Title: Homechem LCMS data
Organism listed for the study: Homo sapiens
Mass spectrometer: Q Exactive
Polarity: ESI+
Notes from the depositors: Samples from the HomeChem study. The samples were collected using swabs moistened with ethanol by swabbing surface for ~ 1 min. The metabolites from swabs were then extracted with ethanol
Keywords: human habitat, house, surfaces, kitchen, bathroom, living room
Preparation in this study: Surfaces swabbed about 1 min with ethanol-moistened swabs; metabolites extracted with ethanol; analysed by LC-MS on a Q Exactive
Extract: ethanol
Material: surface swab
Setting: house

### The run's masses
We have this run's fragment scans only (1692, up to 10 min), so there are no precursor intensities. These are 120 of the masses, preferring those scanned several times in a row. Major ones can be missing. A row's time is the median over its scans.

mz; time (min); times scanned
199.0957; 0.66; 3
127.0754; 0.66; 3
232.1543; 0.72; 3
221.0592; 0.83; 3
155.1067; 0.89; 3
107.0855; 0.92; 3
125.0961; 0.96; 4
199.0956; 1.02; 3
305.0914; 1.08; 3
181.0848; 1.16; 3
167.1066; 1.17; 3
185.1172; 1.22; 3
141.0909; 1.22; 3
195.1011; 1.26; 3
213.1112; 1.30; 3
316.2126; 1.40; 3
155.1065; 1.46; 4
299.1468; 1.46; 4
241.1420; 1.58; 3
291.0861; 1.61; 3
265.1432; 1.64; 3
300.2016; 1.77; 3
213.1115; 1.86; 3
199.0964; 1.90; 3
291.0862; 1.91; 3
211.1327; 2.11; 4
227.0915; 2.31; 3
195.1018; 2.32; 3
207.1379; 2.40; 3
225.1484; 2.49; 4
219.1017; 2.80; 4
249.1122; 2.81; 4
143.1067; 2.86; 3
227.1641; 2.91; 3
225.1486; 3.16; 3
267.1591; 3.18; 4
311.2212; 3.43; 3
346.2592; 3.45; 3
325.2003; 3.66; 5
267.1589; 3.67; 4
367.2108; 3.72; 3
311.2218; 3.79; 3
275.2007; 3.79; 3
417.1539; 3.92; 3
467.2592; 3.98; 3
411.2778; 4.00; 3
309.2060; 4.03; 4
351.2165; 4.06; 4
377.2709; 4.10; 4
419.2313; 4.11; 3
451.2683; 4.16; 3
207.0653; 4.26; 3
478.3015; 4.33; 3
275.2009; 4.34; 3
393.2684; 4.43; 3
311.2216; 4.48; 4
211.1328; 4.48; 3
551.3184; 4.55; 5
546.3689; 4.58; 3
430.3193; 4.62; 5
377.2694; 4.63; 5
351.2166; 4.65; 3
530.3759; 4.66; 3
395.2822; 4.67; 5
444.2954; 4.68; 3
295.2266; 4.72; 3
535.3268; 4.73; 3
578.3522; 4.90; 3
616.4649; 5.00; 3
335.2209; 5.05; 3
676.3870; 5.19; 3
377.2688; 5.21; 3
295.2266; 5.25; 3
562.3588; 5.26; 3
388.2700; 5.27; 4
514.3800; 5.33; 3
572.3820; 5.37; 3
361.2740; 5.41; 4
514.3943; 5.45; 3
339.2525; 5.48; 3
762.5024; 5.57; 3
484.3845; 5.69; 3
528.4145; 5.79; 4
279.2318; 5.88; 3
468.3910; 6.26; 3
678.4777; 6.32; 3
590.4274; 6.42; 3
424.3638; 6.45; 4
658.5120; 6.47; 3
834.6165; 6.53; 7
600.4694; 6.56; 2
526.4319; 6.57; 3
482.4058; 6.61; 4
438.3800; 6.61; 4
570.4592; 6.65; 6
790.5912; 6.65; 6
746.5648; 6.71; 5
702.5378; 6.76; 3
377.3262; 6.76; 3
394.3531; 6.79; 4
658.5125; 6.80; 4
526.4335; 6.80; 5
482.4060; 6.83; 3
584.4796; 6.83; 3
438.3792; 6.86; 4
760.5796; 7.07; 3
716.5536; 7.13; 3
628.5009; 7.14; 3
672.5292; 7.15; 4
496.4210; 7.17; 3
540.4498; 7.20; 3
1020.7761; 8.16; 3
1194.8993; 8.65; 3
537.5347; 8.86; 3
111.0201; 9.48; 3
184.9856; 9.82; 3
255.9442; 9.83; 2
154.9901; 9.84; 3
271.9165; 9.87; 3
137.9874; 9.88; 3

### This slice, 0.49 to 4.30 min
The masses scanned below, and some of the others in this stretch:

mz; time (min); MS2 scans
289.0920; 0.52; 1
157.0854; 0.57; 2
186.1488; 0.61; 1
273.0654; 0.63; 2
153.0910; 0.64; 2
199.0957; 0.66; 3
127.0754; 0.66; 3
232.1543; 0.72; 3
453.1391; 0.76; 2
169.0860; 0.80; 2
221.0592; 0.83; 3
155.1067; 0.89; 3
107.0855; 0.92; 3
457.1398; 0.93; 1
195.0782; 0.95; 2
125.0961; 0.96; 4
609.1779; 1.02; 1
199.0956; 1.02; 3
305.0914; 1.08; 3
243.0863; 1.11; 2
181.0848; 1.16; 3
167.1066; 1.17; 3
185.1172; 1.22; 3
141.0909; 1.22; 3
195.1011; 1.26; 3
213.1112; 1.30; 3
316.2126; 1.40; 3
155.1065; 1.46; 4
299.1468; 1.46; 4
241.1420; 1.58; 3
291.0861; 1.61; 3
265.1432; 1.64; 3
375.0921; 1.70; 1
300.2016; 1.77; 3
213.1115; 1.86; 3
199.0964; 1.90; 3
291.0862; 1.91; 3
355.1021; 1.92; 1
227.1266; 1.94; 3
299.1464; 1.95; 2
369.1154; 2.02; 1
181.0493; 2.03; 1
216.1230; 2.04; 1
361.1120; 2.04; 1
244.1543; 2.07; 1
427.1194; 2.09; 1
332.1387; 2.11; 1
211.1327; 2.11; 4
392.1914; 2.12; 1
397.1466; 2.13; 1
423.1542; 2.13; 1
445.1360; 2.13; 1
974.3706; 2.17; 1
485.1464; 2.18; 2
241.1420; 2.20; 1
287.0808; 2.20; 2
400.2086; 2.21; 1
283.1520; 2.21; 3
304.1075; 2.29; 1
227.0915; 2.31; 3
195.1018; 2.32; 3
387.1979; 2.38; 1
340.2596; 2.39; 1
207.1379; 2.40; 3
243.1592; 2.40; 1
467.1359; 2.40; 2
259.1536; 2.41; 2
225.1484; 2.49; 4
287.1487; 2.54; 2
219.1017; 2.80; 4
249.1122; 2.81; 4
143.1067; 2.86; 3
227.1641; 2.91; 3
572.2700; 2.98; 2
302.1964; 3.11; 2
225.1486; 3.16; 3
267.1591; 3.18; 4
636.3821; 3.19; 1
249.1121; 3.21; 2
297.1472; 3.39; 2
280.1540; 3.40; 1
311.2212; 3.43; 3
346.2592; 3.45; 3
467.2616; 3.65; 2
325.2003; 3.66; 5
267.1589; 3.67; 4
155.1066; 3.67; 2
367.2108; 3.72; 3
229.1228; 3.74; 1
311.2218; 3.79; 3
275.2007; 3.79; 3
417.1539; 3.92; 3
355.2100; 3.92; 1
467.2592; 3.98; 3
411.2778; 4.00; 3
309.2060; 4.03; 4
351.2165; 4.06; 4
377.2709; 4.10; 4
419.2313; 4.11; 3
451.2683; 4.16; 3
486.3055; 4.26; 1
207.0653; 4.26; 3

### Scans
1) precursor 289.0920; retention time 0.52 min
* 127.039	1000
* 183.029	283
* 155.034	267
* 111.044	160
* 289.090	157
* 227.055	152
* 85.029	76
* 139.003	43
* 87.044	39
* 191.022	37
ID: Ion formula C12H17O8+; adduct and structure open.
Fragment ions: 289.090 precursor | 227.055 C10H11O6+ (loss of C2H6O2) | 183.029 C8H7O5+ | 155.034 C7H7O4+ | 127.039 C6H7O3+ | 111.044 C6H7O2+ | 85.029 C4H5O2+

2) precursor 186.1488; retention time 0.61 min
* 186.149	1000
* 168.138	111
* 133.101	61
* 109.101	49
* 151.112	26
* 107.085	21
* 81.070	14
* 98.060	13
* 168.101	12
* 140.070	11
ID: Level 3: related to the [M+H]+ ion of a known compound, NCC1(CC(=O)O)CC2CCC2C1, with +H2 (+2.0157 Da). 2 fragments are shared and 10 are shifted. Formula C10H19NO2, [M+H]+. The formula is firmer than the structure.
Fragment ions: 186.149 precursor | 168.138 C10H18NO+ (loss of H2O) | 151.112 C10H15O+ (loss of H2O + NH3) | 133.101 C10H13+ (loss of 2 H2O + NH3) | 109.101 C8H13+ (loss of C2H7NO2) | 107.085 C8H11+ | 81.070 C6H9+

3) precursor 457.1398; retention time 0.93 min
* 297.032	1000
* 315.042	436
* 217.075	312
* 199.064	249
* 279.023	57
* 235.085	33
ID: Candidate ion formulas, none certain: C21H26N2NaO6S+, score 0.11.

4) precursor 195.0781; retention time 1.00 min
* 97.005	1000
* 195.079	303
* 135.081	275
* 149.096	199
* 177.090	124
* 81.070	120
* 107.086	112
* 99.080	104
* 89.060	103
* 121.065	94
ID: By mass alone: 121.065 C8H9O+, 107.086 C8H11+, 99.080 C6H11O+, 89.060 C4H9O2+, 81.070 C6H9+. Candidate ion formulas, none certain: C7H16O4P+, score 0.20.

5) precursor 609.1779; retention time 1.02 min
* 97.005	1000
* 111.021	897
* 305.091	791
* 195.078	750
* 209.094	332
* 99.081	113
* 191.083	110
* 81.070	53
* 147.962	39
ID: The ion at 305.091 would be the monomer if this is a proton-bound dimer. By mass alone: 99.081 C6H11O+, 81.070 C6H9+.

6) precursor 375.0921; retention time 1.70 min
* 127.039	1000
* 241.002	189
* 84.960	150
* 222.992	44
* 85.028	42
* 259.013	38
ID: Likely formula C15H18O11 ([M+H]+, ion C15H19O11+).
Candidates for C15H18O11 [M+H]+, with the chance of each: Cc1occc(=O)c1OC1OC(COC(=O)CC(=O)O)C(O)C(O)C1O (in silico), p=0.20 | none of these, p=0.80
Fragment ions: 127.039 C6H7O3+ | 85.028 C4H5O2+

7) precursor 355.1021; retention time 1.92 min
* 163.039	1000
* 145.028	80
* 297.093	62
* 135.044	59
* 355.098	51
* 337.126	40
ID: C16H18O9, seen as [M+H]+. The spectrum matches Chlorogenic Acid, O=C(C=Cc1ccc(O)c(O)c1)OC1CC(O)(C(=O)O)CC(O)C1O (MSI level 2). Ambiguous: Cryptochlorogenic acid (O=C(C=Cc1ccc(O)c(O)c1)OC1C(O)CC(O)(C(=O)O)CC1O) fits too. Class: Organic oxygen compounds > Organooxygen compounds.
Fragment ions: 163.039 C9H7O3+ | 145.028 C9H5O2+ | 135.044 C8H7O2+

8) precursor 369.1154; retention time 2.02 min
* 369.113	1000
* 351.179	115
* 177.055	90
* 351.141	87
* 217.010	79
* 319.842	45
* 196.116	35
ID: Ion formula C15H22NaO9+; adduct and structure open. This scan alone may not settle the call.

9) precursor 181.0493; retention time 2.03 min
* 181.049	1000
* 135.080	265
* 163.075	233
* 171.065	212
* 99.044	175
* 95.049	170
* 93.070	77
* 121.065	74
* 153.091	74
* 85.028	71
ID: Ion formula C9H9O4+; adduct and structure open.

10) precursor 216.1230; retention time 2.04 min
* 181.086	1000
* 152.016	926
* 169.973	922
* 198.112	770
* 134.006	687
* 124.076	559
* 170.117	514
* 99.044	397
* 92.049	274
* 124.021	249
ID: Ion formula probably C10H18NO4+.
Fragment ions: 198.112 C10H16NO3+ (loss of H2O) | 181.086 C10H13O3+ (loss of H2O + NH3) | 170.117 C9H16NO2+ (loss of CH2O2) | 124.076 C7H10NO+ (loss of C3H8O3) | 99.044 C5H7O2+ | 92.049 C6H6N+

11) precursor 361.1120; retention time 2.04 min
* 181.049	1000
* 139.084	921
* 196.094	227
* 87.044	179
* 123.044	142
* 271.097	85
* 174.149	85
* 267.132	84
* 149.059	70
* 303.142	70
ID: Likely formula C15H20O10 ([M+H]+, ion C15H21O10+).
Fragment ions: 181.049 C9H9O4+ | 149.059 C9H9O2+ | 123.044 C7H7O2+ | 87.044 C4H7O2+

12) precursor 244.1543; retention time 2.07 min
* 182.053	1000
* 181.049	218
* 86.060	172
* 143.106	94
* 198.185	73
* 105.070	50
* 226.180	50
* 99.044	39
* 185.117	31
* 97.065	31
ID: Ion formula C12H22NO4+; adduct and structure open. Another ion of the same compound would help confirm this. Some main peaks are unassigned, so the spectrum may be mixed.

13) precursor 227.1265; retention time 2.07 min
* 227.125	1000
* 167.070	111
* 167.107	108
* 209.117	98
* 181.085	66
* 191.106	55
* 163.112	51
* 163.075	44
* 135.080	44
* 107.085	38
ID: Mass differences fit H2O to 209.117, 2 H2O to 191.106, C2H6O to 181.085. By mass alone: 163.112 C11H15O+, 107.085 C8H11+.

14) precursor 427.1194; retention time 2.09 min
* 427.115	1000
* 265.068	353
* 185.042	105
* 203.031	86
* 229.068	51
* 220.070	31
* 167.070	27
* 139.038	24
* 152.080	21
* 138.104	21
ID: Candidate ion formulas, none certain: C17H24NaO11+, score 0.38.

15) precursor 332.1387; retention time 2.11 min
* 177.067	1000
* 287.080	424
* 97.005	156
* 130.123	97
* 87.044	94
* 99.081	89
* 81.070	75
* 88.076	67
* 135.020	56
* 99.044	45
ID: Mass differences fit C2H7N to 287.080. By mass alone: 130.123 C7H16NO+, 99.081 C6H11O+, 88.076 C4H10NO+, 87.044 C4H7O2+, 81.070 C6H9+. Candidate ion formulas, none certain: C11H28NO6P2+, score 0.11.

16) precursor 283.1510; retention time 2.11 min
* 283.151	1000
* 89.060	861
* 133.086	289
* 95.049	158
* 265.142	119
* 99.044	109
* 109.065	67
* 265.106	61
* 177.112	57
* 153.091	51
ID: Likely formula C13H24O5 ([M+Na]+, ion C13H24NaO5+). This scan alone may not settle the call.
Fragment ions: 283.151 precursor | 265.142 C13H22NaO4+ (loss of H2O) | 177.112 C8H17O4+ | 153.091 C9H13O2+ | 133.086 C6H13O3+ | 109.065 C7H9O+ | 99.044 C5H7O2+ | 95.049 C6H7O+ | 89.060 C4H9O2+

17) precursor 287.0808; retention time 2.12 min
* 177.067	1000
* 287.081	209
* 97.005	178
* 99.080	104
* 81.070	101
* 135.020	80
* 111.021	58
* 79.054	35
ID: [M+H]+ of C9H20O6P2, probably CCC1(COP(C)(=O)OC)COP(C)(=O)OC1. Likely class: Organooxygen compounds.
Candidates for C9H20O6P2 [M+H]+, with the chance of each: CCC1(COP(C)(=O)OC)COP(C)(=O)OC1, p=0.78 | none of these, p=0.22
Fragment ions: 287.081 precursor | 177.067 C7H14O3P+ (*CC1(CC)COP(C)(=O)OC1) | 135.020 C4H8O3P+ | 111.021 C2H8O3P+ | 99.080 C6H11O+ | 97.005 CH6O3P+ | 81.070 C6H9+

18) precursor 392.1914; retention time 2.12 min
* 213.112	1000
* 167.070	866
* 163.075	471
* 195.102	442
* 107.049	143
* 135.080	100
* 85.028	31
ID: Tentatively Dihydrosyringin, COc1cc(CCCO)cc(OC)c1OC1OC(CO)C(O)C(O)C1O or a related isomer (C17H26O9, [M+NH4]+). Likely class: Organooxygen compounds.
Fragment ions: 213.112 C11H17O4+ | 195.102 C11H15O3+ | 167.070 C9H11O3+ | 163.075 C10H11O2+ | 107.049 C7H7O+

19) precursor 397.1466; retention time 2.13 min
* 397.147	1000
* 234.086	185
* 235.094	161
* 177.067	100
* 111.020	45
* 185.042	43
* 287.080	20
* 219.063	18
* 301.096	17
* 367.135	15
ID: Comes out with scan 18, and together they fit one molecule, C17H26O9, as [M+NH4]+ there and [M+Na]+ here. Tentatively Dihydrosyringin, COc1cc(CCCO)cc(OC)c1OC1OC(CO)C(O)C(O)C1O or a related isomer (C17H26O9, [M+Na]+). Likely class: Organooxygen compounds.
Fragment ions: 397.147 precursor | 367.135 C16H24NaO8+ (loss of CH2O) | 235.094 C11H16NaO4+ | 234.086 C11H15NaO4+• | 219.063 C10H12NaO4+ | 185.042 C6H10NaO5+

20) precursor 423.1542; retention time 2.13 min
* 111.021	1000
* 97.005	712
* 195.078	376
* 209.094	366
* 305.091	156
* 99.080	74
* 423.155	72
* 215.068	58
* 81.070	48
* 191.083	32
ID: By mass alone: 99.080 C6H11O+. Candidate ion formulas, none certain: C19H29NaO7P+, score 0.44; C14H33O10P2+, score 0.21.

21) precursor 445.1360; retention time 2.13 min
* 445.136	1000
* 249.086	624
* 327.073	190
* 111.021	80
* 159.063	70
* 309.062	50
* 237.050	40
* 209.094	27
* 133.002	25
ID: Candidate ion formulas, none certain: C14H32NaO10P2+, score 0.17.

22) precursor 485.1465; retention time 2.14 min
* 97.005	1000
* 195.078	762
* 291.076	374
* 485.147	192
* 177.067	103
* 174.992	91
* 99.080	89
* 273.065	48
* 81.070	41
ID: By mass alone: 99.080 C6H11O+. Candidate ion formulas, none certain: C21H32ClNaO7P+, score 0.35.

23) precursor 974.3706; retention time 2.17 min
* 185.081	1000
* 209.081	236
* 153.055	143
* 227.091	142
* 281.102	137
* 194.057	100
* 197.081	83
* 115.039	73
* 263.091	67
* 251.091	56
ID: Ion formula probably C40H64NO26+.
Fragment ions: 281.102 C14H17O6+ | 263.091 C14H15O5+ | 251.091 C13H15O5+ | 227.091 C11H15O5+ | 209.081 C11H13O4+ | 197.081 C10H13O4+ | 185.081 C9H13O4+ | 153.055 C8H9O3+ | 115.039 C5H7O3+

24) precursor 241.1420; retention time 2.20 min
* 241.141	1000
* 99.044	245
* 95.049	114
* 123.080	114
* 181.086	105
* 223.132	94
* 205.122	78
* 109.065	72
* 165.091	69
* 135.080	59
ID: Mass differences fit H2O to 223.132. By mass alone: 109.065 C7H9O+, 99.044 C5H7O2+, 95.049 C6H7O+.

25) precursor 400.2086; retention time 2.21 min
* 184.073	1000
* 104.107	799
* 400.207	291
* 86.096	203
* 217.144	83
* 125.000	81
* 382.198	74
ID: Tentatively the lipid LPC 8:0;O (C16H34NO8P, [M+H]+).
Fragment ions: 400.207 precursor | 382.198 C16H33NO7P+ (loss of H2O) | 217.144 C11H21O4+ | 184.073 C5H15NO4P+ | 125.000 C2H6O4P+ | 104.107 C5H14NO+ | 86.096 C5H12N+

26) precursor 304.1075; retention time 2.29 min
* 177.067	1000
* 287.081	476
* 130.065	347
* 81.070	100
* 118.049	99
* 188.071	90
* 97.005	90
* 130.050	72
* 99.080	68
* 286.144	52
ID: Ion formula C9H24NO6P2+; adduct and structure open. Another ion of the same compound would help confirm this.
Fragment ions: 287.081 C9H21O6P2+ (loss of NH3) | 177.067 C7H14O3P+ | 99.080 C6H11O+ | 97.005 CH6O3P+ | 81.070 C6H9+

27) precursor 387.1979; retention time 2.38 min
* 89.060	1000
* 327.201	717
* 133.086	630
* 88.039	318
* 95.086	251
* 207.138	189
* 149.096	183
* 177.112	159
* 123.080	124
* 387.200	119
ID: Ion formula probably C14H31N2O10+. Another ion of the same compound would help confirm this.
Fragment ions: 387.200 precursor | 207.138 C13H19O2+ | 177.112 C8H17O4+ | 149.096 C10H13O+ | 133.086 C6H13O3+ | 95.086 C7H11+ | 89.060 C4H9O2+ | 88.039 C3H6NO2+

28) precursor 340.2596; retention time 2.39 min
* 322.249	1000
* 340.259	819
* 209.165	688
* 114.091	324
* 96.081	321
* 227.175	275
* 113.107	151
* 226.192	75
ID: [M+H]+ of C18H33N3O3, probably O=C1CCCCCNC(=O)CCCCCNC(=O)CCCCCN1. Likely class: Lactams.
Candidates for C18H33N3O3 [M+H]+, with the chance of each: O=C1CCCCCNC(=O)CCCCCNC(=O)CCCCCN1, p=0.75 | none of these, p=0.25
Fragment ions: 340.259 precursor | 322.249 C18H32N3O2+ (loss of H2O) | 227.175 C12H23N2O2+ | 226.192 C12H24N3O+ | 209.165 C12H21N2O+ | 114.091 C6H12NO+ | 113.107 C6H13N2+ | 96.081 C6H10N+

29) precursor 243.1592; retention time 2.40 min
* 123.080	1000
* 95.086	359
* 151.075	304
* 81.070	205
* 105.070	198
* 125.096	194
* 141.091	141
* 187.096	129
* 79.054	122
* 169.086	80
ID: Likely formula C13H22O4 ([M+H]+, ion C13H23O4+).
Fragment ions: 187.096 C9H15O4+ (loss of C4H8) | 169.086 C9H13O3+ (loss of C4H10O) | 141.091 C8H13O2+ | 125.096 C8H13O+ | 105.070 C8H9+ | 95.086 C7H11+ | 81.070 C6H9+ | 79.054 C6H7+

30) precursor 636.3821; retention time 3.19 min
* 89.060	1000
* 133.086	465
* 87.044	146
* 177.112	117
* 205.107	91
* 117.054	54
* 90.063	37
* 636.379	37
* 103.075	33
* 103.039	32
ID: Likely formula C27H54O15 ([M+NH4]+, ion C27H58NO15+). Likely class: Carboxylic acids and derivatives.
Candidates for C27H54O15 [M+NH4]+, with the chance of each: O=C(O)CCOCCOCCOCCOCCOCCOCCOCCOCCOCCOCCOCCOCCO, p=0.18 | COC(=O)COCCOCCOCCOCCOCCOCCOCCOCCOCCOCCOCCOCCO, p=0.13 | O=COCCOCCOCCOCCOCCOCCOCCOCCOCCOCCOCCOCCOCCO (in silico), p=0.05 | none of these, p=0.64
Fragment ions: 636.379 precursor | 205.107 C9H17O5+ | 177.112 C8H17O4+ | 133.086 C6H13O3+ | 117.054 C5H9O3+ | 89.060 C4H9O2+ | 87.044 C4H7O2+

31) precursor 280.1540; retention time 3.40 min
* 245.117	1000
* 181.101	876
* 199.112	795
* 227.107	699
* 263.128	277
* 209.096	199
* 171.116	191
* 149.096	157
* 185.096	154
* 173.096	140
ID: Level 3: related to the [M+NH4]+ ion of Isolactarorufin, CC1(C)CC2C(C1)C(C)(O)C13CC1(COC3=O)C2O, with -H4 (-4.0313 Da). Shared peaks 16, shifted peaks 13. Ion C15H22NO4+, neutral C15H18O4. The formula is firmer than the structure.
Fragment ions: 263.128 C15H19O4+ (loss of NH3) | 245.117 C15H17O3+ (loss of H2O + NH3) | 227.107 C15H15O2+ (loss of 2 H2O + NH3) | 209.096 C15H13O+ | 199.112 C14H15O+ | 185.096 C13H13O+ | 181.101 C14H13+ | 171.116 C13H15+

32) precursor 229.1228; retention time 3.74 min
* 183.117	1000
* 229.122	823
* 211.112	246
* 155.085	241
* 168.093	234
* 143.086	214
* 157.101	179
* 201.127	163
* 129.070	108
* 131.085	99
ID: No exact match. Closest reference: 4-hydroxy-6-(hydroxymethyl)-10-methyl-3-methylidene-3a,4,5,8,9,11a-hexahydrocyclodeca[b]furan-2-one, C=C1C(=O)OC2C=C(C)CCC=C(CO)CC(O)C12 ([M+H-H2O]+ 247.1329), shifted by -18.0106 (-H2O). 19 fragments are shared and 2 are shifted. That gives C15H17O2+. The formula is firmer than the structure.
Fragment ions: 229.122 precursor | 211.112 C15H15O+ (loss of H2O) | 201.127 C14H17O+ (loss of CO) | 183.117 C14H15+ (loss of CH2O2) | 168.093 C13H12+• | 157.101 C12H13+ (loss of C3H4O2) | 155.085 C12H11+ (loss of C3H6O2) | 143.086 C11H11+ (loss of C4H6O2) | 131.085 C10H11+ (loss of C5H6O2) | 129.070 C10H9+

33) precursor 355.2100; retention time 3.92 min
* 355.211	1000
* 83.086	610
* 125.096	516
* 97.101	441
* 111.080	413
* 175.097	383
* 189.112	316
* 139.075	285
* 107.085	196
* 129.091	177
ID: Ion formula probably C19H31O6+.
Fragment ions: 355.211 precursor | 189.112 C9H17O4+ | 175.097 C8H15O4+ | 139.075 C8H11O2+ | 129.091 C7H13O2+ | 125.096 C8H13O+ | 111.080 C7H11O+ | 107.085 C8H11+ | 97.101 C7H13+ | 83.086 C6H11+

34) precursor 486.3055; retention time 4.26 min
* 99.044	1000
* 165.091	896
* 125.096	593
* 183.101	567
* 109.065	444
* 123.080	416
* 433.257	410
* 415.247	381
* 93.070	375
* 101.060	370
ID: Likely formula C25H40O8 ([M+NH4]+, ion C25H44NO8+).
Fragment ions: 433.257 C25H37O6+ (loss of 2 H2O + NH3) | 415.247 C25H35O5+ | 183.101 C10H15O3+ | 165.091 C10H13O2+ | 125.096 C8H13O+ | 109.065 C7H9O+ | 101.060 C5H9O2+ | 99.044 C5H7O2+ | 93.070 C7H9+

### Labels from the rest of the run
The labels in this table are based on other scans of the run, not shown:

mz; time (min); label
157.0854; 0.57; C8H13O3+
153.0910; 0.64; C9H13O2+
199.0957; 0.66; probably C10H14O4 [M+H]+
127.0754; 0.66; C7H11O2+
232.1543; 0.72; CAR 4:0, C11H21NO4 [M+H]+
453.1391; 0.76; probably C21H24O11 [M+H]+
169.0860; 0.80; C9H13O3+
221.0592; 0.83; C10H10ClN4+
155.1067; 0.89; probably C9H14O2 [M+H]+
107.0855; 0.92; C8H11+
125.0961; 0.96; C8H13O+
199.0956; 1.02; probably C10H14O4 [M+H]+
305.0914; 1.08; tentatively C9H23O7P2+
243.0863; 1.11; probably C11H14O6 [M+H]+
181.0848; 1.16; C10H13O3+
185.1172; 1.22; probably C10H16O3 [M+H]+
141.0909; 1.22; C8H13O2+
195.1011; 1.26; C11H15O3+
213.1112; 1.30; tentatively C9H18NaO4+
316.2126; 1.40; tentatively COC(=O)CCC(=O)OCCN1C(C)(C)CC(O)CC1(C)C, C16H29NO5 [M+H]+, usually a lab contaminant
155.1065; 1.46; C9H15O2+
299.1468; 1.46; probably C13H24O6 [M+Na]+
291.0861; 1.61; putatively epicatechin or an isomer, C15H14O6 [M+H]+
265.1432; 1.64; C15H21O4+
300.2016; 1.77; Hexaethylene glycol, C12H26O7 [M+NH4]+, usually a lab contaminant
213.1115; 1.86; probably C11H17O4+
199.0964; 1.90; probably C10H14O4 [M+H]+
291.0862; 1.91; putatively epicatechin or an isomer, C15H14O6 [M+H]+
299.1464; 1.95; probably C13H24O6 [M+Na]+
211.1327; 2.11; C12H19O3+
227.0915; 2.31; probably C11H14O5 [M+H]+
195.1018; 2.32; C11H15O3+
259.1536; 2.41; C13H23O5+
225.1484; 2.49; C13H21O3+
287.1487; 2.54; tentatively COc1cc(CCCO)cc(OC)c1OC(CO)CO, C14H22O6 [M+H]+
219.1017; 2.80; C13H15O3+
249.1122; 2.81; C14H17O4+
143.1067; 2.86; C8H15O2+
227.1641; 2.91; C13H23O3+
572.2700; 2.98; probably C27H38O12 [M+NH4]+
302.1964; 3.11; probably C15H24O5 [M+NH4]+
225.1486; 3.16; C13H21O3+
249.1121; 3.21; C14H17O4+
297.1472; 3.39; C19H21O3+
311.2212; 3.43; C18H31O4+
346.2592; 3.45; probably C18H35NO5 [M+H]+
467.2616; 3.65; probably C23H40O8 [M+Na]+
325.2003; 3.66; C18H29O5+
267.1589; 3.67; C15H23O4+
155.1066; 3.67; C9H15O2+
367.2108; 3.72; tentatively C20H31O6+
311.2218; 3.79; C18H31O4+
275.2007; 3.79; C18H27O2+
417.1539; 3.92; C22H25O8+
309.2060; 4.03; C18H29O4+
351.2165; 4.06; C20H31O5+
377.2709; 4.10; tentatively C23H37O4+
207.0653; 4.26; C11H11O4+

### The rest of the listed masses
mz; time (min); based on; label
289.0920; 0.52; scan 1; C12H17O8+
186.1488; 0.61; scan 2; probably C10H19NO2 [M+H]+
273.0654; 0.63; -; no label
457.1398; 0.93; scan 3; no label
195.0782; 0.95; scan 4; no label
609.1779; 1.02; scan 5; no label
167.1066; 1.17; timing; probably [M+H-H2O]+ of the molecule that gives 185.1172 (C10H16O3)
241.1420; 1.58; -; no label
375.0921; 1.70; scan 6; probably C15H18O11 [M+H]+
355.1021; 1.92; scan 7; putatively Chlorogenic Acid or an isomer, C16H18O9 [M+H]+
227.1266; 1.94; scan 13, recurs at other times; no label (perhaps background, or a peak's tail)
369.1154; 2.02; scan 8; probably C15H22NaO9+
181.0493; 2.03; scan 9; probably C9H9O4+
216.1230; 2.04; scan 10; tentatively C10H18NO4+
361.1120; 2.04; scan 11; probably C15H20O10 [M+H]+
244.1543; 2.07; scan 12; probably C12H22NO4+ (the spectrum may be mixed)
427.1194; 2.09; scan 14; no label
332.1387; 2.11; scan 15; no label
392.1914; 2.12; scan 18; tentatively Dihydrosyringin or an isomer, C17H26O9 [M+NH4]+
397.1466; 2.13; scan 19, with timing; probably [M+Na]+ of the molecule that gives 392.1914 (tentatively Dihydrosyringin or an isomer)
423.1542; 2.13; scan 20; no label
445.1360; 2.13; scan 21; no label
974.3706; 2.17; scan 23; tentatively C40H64NO26+
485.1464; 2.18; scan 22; no label
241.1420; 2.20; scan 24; no label
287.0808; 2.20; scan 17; likely CCC1(COP(C)(=O)OC)COP(C)(=O)OC1, C9H20O6P2 [M+H]+, usually a lab contaminant
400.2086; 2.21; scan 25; tentatively LPC 8:0;O, C16H34NO8P [M+H]+
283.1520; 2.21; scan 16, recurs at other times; probably C13H24O5 [M+Na]+ (perhaps background, or a peak's tail)
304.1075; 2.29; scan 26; probably C9H24NO6P2+
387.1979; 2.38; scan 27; tentatively C14H31N2O10+
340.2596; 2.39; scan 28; likely O=C1CCCCCNC(=O)CCCCCNC(=O)CCCCCN1, C18H33N3O3 [M+H]+, usually a lab contaminant
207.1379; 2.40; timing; probably [M+H-2H2O]+ of the molecule that gives 243.1592 (C13H22O4)
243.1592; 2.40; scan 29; probably C13H22O4 [M+H]+
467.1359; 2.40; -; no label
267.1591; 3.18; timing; probably [M+H-H2O]+ of the molecule that gives 302.1964 (C15H24O5)
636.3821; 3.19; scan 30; probably C27H54O15 [M+NH4]+
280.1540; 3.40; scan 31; probably C15H18O4 [M+NH4]+
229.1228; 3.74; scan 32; C15H17O2+
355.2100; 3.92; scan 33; tentatively C19H31O6+
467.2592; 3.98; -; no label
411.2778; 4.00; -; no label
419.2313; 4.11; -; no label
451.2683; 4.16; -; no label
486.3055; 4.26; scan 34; probably C25H40O8 [M+NH4]+

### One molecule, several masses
- At 1.22 min, 2 masses probably come from one molecule, C10H16O3: 185.1172 [M+H]+ and 167.1066 [M+H-H2O]+.
- At 2.12 min, 2 masses probably come from one molecule, tentatively Dihydrosyringin or an isomer (C17H26O9): 392.1914 [M+NH4]+ and 397.1466 [M+Na]+.
- At 2.40 min, 2 masses probably come from one molecule, C13H22O4: 243.1592 [M+H]+ and 207.1379 [M+H-2H2O]+.
- At 3.11 min, 2 masses probably come from one molecule, C15H24O5: 302.1964 [M+NH4]+ and 267.1591 [M+H-H2O]+.